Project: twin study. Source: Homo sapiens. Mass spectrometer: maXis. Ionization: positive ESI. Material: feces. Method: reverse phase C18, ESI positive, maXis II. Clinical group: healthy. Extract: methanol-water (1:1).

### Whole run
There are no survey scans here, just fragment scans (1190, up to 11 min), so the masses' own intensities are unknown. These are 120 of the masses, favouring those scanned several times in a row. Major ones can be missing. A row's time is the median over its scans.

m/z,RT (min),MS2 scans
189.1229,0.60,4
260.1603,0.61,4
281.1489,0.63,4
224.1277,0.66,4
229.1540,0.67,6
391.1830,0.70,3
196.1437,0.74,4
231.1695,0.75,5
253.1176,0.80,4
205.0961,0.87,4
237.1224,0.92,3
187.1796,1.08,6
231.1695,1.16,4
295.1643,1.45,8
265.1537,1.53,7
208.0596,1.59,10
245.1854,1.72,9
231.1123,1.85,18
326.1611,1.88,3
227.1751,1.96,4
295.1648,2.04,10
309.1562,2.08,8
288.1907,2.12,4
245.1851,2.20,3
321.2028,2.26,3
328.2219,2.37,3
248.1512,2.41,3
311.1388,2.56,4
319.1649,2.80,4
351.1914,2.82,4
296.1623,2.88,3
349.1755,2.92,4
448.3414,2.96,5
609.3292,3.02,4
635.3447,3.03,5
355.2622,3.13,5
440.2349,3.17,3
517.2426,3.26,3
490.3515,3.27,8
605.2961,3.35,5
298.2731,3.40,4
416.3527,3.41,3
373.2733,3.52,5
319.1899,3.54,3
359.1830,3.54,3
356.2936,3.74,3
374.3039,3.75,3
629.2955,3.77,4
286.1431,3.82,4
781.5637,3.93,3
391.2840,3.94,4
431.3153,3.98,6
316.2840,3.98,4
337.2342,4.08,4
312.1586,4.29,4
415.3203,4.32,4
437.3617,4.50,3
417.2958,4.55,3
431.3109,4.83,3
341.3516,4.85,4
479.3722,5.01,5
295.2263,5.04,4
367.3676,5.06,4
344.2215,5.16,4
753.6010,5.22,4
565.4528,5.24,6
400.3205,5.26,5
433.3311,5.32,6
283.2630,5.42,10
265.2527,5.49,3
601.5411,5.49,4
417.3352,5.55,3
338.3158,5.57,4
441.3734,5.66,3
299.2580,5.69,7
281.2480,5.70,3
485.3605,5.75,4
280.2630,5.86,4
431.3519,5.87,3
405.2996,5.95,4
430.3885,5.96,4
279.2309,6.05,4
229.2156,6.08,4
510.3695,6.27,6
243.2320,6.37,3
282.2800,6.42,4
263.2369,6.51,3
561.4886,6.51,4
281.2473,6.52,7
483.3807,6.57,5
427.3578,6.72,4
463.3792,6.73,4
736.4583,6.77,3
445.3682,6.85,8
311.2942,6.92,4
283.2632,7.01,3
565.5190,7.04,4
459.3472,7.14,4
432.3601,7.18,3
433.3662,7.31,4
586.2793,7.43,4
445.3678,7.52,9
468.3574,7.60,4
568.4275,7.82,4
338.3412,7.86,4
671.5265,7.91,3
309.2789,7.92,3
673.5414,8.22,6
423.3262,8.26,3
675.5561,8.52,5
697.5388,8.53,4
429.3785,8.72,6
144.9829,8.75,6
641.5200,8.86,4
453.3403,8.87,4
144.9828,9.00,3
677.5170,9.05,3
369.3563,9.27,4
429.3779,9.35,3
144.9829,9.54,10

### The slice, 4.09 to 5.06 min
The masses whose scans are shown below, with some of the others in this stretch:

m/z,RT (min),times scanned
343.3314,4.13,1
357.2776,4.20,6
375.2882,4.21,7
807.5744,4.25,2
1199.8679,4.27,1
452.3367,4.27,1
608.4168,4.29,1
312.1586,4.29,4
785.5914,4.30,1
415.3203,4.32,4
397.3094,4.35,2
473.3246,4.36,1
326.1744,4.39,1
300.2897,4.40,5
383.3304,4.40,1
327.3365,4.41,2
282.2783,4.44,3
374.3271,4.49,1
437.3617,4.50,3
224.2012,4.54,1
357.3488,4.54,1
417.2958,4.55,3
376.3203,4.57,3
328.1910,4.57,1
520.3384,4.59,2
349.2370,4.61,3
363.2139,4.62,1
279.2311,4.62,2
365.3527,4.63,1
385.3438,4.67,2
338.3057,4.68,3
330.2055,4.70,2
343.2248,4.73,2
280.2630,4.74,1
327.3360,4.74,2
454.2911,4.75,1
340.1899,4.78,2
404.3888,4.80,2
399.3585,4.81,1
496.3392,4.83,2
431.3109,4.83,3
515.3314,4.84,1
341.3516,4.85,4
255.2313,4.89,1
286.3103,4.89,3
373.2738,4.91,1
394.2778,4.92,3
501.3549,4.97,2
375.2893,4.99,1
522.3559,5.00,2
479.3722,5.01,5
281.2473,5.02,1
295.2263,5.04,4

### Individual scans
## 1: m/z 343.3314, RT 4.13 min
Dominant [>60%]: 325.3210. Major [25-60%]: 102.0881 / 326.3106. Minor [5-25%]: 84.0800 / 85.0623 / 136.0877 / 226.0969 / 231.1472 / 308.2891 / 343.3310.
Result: Tentative composition C20H43N2O2+.

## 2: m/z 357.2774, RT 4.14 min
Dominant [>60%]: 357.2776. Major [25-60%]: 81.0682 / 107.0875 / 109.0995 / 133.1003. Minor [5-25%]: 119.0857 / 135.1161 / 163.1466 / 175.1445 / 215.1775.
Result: Composition C24H37O2+; not identified further.

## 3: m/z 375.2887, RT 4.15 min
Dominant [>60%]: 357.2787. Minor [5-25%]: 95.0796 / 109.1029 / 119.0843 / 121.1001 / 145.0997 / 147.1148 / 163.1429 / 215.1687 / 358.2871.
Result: Composition C24H39O3+; not identified further.
Annotated peaks: 357.2787 C24H37O2+; 147.1148 C11H15+; 145.0997 C11H13+; 121.1001 C9H13+; 119.0843 C9H11+

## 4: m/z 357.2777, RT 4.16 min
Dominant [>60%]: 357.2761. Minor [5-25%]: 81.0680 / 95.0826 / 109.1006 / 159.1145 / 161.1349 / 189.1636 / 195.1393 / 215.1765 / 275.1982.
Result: Composition C24H37O2+; not identified further.

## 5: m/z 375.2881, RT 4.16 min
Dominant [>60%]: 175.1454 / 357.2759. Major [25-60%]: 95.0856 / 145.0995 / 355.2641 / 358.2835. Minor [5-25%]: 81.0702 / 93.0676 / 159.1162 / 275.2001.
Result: Composition C24H39O3+; not identified further.
Annotated peaks: 357.2759 C24H37O2+; 275.2001 C18H27O2+; 175.1454 C13H19+; 159.1162 C12H15+; 145.0995 C11H13+; 95.0856 C7H11+; 81.0702 C6H9+

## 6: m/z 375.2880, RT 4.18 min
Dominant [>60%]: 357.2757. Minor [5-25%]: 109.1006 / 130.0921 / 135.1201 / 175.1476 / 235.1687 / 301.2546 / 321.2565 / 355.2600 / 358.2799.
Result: Composition C24H39O3+; not identified further. Likely class: Steroids and steroid derivatives.
Annotated peaks: 357.2757 C24H37O2+; 321.2565 C24H33+; 235.1687 C15H23O2+; 175.1476 C13H19+; 109.1006 C8H13+

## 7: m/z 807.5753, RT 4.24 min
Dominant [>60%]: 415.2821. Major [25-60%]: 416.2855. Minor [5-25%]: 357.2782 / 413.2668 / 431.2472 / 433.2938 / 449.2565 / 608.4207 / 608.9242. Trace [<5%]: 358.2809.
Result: Composition C48H80NaO8+; not identified further.
Annotated peaks: 433.2938 C26H41O5+; 357.2782 C24H37O2+

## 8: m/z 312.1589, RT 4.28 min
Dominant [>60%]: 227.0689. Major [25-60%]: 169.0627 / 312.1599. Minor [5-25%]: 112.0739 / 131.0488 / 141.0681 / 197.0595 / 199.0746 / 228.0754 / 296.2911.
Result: Likely Piperettine, O=C(C=CC=CC=Cc1ccc2c(c1)OCO2)N1CCCCC1 (C19H21NO3, [M+H]+).
Ranked candidates for C19H21NO3 [M+H]+: Piperettine, O=C(C=CC=CC=Cc1ccc2c(c1)OCO2)N1CCCCC1, p=0.71; none of these, p=0.29
Annotated peaks: 312.1599 C19H22NO3+ (precursor); 227.0689 C14H11O3+ (piece *C(=O)C=CC=CC=Cc1ccc2c(c1)OCO2); 199.0746 C13H11O2+ (piece *C=CC=CC=Cc1ccc2c(c1)OCO2); 197.0595 C13H9O2+; 169.0627 C12H9O+; 141.0681 C11H9+; 131.0488 C9H7O+; 112.0739 C6H10NO+ (piece *C(=O)N1CCCCC1)

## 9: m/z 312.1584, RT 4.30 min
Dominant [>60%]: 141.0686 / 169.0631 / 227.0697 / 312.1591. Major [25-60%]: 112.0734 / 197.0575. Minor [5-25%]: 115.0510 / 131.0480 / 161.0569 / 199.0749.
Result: Composition C19H22NO3+; not identified further. A better scan would help confirm this.
Annotated peaks: 312.1591 C19H22NO3+ (precursor); 227.0697 C14H11O3+; 199.0749 C13H11O2+; 197.0575 C13H9O2+; 169.0631 C12H9O+; 141.0686 C11H9+; 131.0480 C9H7O+

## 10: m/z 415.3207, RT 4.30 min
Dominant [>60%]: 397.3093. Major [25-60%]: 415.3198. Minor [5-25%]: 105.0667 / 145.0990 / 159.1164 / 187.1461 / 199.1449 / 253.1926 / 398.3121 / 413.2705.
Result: Composition C27H43O3+; not identified further. Likely class: Steroids and steroid derivatives.
Annotated peaks: 415.3198 C27H43O3+ (precursor); 397.3093 C27H41O2+; 253.1926 C19H25+; 199.1449 C15H19+; 187.1461 C14H19+; 159.1164 C12H15+; 145.0990 C11H13+

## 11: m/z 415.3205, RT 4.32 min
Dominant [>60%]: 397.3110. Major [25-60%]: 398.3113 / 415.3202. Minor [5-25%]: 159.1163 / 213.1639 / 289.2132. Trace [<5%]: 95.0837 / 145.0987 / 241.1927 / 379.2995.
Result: Composition C27H43O3+; not identified further.

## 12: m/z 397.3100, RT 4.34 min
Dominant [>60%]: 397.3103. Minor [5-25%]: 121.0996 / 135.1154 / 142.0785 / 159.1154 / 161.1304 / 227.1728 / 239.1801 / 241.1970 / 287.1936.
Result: Tentative composition C27H41O2+.

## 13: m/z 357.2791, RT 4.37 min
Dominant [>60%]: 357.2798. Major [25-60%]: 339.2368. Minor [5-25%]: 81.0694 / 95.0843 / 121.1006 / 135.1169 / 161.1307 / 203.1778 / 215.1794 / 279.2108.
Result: Low-mass fragments fit 135.1169 C10H15+, 121.1006 C9H13+, 81.0694 C6H9+. Formula: undetermined. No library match.

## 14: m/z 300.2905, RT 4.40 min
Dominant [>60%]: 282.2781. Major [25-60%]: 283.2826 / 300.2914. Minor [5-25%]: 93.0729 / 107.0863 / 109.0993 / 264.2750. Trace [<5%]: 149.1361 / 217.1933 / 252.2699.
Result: Likely formula C18H37NO2 ([M+H]+, ion C18H38NO2+).
Annotated peaks: 282.2781 C18H36NO+; 109.0993 C8H13+

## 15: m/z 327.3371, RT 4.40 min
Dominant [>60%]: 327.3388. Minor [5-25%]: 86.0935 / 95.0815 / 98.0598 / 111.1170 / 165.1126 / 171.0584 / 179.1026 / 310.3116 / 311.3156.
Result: Low-mass fragments fit 111.1170 C8H15+. Formula: undetermined. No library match.

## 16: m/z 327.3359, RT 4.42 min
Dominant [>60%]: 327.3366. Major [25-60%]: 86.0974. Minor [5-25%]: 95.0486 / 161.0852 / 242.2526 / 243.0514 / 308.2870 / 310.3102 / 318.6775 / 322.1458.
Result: Tentative composition C20H43N2O+.

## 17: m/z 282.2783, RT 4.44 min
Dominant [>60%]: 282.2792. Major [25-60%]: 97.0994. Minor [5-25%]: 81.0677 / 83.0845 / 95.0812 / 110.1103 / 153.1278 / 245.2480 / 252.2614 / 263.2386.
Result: Likely formula C18H35NO ([M+H]+, ion C18H36NO+).

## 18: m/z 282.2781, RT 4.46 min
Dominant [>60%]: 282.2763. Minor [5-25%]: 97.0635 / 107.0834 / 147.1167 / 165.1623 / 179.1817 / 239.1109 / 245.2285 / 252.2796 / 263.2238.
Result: Tentative composition C18H36NO+.

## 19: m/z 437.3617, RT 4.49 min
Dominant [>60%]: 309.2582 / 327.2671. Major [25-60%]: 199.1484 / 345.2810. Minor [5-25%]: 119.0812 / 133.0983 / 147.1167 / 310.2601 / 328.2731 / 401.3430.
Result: Tentative composition C27H49O4+. A better scan would help confirm this. Much of the strong signal is not assigned to this ion.

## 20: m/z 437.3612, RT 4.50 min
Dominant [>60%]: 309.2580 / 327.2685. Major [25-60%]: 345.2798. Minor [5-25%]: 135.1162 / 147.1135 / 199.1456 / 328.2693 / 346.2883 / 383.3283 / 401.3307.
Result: Tentative composition C27H49O4+. A better scan would help confirm this. Much of the strong signal is not assigned to this ion.

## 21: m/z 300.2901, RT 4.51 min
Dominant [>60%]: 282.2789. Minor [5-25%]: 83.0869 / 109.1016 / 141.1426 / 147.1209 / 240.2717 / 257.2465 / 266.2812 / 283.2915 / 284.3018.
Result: Likely formula C18H37NO2 ([M+H]+, ion C18H38NO2+).

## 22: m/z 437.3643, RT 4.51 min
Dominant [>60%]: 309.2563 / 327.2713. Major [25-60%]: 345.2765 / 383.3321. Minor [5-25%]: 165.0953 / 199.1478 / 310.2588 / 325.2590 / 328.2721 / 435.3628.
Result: Tentative composition C27H49O4+. A better scan would help confirm this. Much of the strong signal is not assigned to this ion.

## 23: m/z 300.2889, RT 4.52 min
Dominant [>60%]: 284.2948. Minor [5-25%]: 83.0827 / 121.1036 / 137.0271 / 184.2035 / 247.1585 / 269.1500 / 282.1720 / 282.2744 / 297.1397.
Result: Composition C18H38NO2+; not identified further.

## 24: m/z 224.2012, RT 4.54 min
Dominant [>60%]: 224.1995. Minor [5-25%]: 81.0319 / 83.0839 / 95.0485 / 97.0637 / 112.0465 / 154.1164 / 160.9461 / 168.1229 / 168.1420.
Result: Tentative composition C14H26NO+.
Annotated peaks: 224.1995 C14H26NO+ (precursor); 97.0637 C6H9O+; 95.0485 C6H7O+; 83.0839 C6H11+; 81.0319 C5H5O+

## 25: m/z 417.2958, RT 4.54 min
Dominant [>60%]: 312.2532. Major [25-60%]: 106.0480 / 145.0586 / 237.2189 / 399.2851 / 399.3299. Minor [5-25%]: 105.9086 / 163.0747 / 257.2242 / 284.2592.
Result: Tentative composition C21H41N2O6+. A better scan would help confirm this.
Annotated peaks: 399.2851 C21H39N2O5+; 312.2532 C18H34NO3+; 257.2242 C19H29+; 237.2189 C16H29O+; 163.0747 C10H11O2+; 145.0586 C5H9N2O3+; 106.0480 C3H8NO3+

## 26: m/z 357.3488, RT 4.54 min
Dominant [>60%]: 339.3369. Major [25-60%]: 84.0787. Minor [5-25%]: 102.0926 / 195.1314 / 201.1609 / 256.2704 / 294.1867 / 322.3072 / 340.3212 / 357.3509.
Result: Mass differences fit NH3 to 340.3212, H2O to 339.3369. Formula: undetermined. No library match.

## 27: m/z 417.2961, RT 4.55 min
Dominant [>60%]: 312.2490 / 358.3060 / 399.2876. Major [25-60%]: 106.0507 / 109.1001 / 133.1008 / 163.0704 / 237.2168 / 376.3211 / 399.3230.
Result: Composition C21H41N2O6+; not identified further. A better scan would help confirm this.

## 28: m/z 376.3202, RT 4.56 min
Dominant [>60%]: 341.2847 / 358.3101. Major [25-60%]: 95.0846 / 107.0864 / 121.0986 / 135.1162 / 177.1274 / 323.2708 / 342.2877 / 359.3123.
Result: Likely formula C24H41NO2 ([M+H]+, ion C24H42NO2+). Likely class: Steroids and steroid derivatives.
Ranked candidates for C24H41NO2 [M+H]+: CC(CCC(N)=O)C1CCC2C3CCC4CC(O)CCC4(C)C3CCC12C, p=0.45; CC(CCC(N)=O)C1CCC2C3C(O)CC4CCCCC4(C)C3CCC12C, p=0.22; CNC(=O)CCC(C)C1CCC2C1CCC1C2CCC2CC(O)CCC21C, p=0.03; none of these, p=0.30
Annotated peaks: 358.3101 C24H40NO+; 323.2708 C24H35+; 177.1274 C12H17O+; 135.1162 C10H15+; 95.0846 C7H11+

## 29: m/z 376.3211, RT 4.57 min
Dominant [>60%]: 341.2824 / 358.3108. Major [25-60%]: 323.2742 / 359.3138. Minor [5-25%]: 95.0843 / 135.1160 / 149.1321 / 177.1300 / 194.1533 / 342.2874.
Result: Tentatively CC(CCC(N)=O)C1CCC2C3CCC4CC(O)CCC4(C)C3CCC12C or a related isomer (C24H41NO2, [M+H]+).
Ranked candidates for C24H41NO2 [M+H]+: CC(CCC(N)=O)C1CCC2C3CCC4CC(O)CCC4(C)C3CCC12C, p=0.36; CC(CCC(N)=O)C1CCC2C3C(O)CC4CCCCC4(C)C3CCC12C, p=0.17; none of these, p=0.47
Annotated peaks: 358.3108 C24H40NO+; 341.2824 C24H37O+; 194.1533 C12H20NO+; 149.1321 C11H17+; 135.1160 C10H15+; 95.0843 C7H11+

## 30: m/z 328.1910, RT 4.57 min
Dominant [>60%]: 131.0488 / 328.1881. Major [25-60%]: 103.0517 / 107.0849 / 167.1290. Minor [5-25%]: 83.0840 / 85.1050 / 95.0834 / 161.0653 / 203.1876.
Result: Composition C20H26NO3+; not identified further.
Annotated peaks: 328.1881 C20H26NO3+ (precursor); 131.0488 C9H7O+; 107.0849 C8H11+; 95.0834 C7H11+; 83.0840 C6H11+

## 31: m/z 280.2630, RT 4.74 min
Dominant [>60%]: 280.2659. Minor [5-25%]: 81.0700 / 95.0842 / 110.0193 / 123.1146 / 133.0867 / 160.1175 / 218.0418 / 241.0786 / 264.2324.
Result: Low-mass fragments fit 81.0700 C6H9+. Candidate ion formulas, none certain: C18H34NO+, score 0.50. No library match.

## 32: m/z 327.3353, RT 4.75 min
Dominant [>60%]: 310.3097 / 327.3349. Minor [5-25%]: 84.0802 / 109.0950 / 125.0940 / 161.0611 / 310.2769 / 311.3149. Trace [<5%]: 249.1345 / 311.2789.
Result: Likely formula C20H42N2O ([M+H]+, ion C20H43N2O+).
Ranked candidates for C20H42N2O [M+H]+: N-(2-aminoethyl)octadecanamide, CCCCCCCCCCCCCCCCCC(=O)NCCN, p=0.18; 4-amino-N-hexadecylbutanamide, CCCCCCCCCCCCCCCCNC(=O)CCCN, p=0.03; none of these, p=0.79
Annotated peaks: 327.3349 C20H43N2O+ (precursor); 310.3097 C20H40NO+; 125.0940 C8H13O+; 84.0802 C5H10N+

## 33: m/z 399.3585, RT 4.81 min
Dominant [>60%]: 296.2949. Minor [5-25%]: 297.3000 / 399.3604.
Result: [M+H]+ of C23H46N2O3; probably pendecamaine, CCCCCCCCCCCCCCCC(=O)NCCC[N+](C)(C)CC(=O)[O-] or a near isomer. Likely class: Carboxylic acids and derivatives.
Annotated peaks: 296.2949 C19H38NO+

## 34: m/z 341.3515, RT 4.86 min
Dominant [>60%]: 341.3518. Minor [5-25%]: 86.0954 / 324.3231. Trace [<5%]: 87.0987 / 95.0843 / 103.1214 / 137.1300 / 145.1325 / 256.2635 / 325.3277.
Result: Likely formula C21H44N2O ([M+H]+, ion C21H45N2O+).
Ranked candidates for C21H44N2O [M+H]+: N-(5-aminopentyl)hexadecanamide, CCCCCCCCCCCCCCCC(=O)NCCCCCN (in silico), p=0.11; none of these, p=0.89
Annotated peaks: 341.3518 C21H45N2O+ (precursor); 324.3231 C21H42NO+; 256.2635 C16H34NO+; 145.1325 C7H17N2O+; 137.1300 C10H17+; 103.1214 C5H15N2+; 95.0843 C7H11+; 86.0954 C5H12N+

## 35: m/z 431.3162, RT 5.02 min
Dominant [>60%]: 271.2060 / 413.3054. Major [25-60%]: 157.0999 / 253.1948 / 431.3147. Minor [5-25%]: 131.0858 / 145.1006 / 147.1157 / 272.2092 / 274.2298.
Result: Composition C27H43O4+; not identified further.
Annotated peaks: 431.3147 C27H43O4+ (precursor); 413.3054 C27H41O3+; 271.2060 C19H27O+; 253.1948 C19H25+; 157.0999 C12H13+; 147.1157 C11H15+; 145.1006 C11H13+; 131.0858 C10H11+

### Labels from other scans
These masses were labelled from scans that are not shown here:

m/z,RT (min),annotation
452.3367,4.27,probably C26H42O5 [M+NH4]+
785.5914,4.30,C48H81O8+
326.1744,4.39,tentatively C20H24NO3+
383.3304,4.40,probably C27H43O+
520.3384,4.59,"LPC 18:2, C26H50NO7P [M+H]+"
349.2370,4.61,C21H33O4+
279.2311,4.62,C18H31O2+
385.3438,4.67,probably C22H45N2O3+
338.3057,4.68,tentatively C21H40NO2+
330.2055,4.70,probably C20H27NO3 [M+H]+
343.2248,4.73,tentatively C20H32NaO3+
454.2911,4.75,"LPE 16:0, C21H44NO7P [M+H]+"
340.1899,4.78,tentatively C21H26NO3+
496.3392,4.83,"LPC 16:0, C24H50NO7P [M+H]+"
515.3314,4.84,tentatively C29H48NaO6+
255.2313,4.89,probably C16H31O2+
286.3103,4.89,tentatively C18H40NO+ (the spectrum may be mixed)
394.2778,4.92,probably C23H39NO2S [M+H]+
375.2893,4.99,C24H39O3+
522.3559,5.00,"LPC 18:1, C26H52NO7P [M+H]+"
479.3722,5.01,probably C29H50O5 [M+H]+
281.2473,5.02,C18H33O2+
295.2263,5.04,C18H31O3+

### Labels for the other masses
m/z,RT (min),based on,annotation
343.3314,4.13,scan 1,tentatively C20H43N2O2+
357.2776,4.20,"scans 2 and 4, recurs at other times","probably C24H37O2+ (perhaps background, or a peak's tail)"
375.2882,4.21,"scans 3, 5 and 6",C24H39O3+
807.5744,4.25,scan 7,C48H80NaO8+
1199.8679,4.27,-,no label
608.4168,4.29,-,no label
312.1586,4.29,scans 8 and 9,"likely Piperettine, C19H21NO3 [M+H]+"
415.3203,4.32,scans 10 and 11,C27H43O3+
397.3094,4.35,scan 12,tentatively C27H41O2+
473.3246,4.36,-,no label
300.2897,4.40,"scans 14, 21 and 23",probably C18H37NO2 [M+H]+
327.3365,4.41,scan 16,tentatively C20H43N2O+
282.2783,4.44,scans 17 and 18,probably C18H35NO [M+H]+
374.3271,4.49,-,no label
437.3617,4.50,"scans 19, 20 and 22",tentatively C27H49O4+ (the spectrum may be mixed)
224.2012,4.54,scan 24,tentatively C14H26NO+
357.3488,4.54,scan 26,no label
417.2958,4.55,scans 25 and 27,tentatively C21H41N2O6+
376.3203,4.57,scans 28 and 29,"tentatively CC(CCC(N)=O)C1CCC2C3CCC4CC(O)CCC4(C)C3CCC12C or an isomer, C24H41NO2 [M+H]+"
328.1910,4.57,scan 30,C20H26NO3+
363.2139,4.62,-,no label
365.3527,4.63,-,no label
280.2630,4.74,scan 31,no label
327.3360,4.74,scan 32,probably C20H42N2O [M+H]+
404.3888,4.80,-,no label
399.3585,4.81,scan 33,"likely pendecamaine or an isomer, C23H46N2O3 [M+H]+, usually a lab contaminant"
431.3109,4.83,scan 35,C27H43O4+
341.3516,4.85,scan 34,probably C21H44N2O [M+H]+
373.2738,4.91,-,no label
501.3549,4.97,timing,probably [M+Na]+ of the molecule that gives 479.3722 (C29H50O5)

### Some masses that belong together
- At 5.01 min, 2 masses probably come from one molecule, C29H50O5: 479.3722 [M+H]+ and 501.3549 [M+Na]+.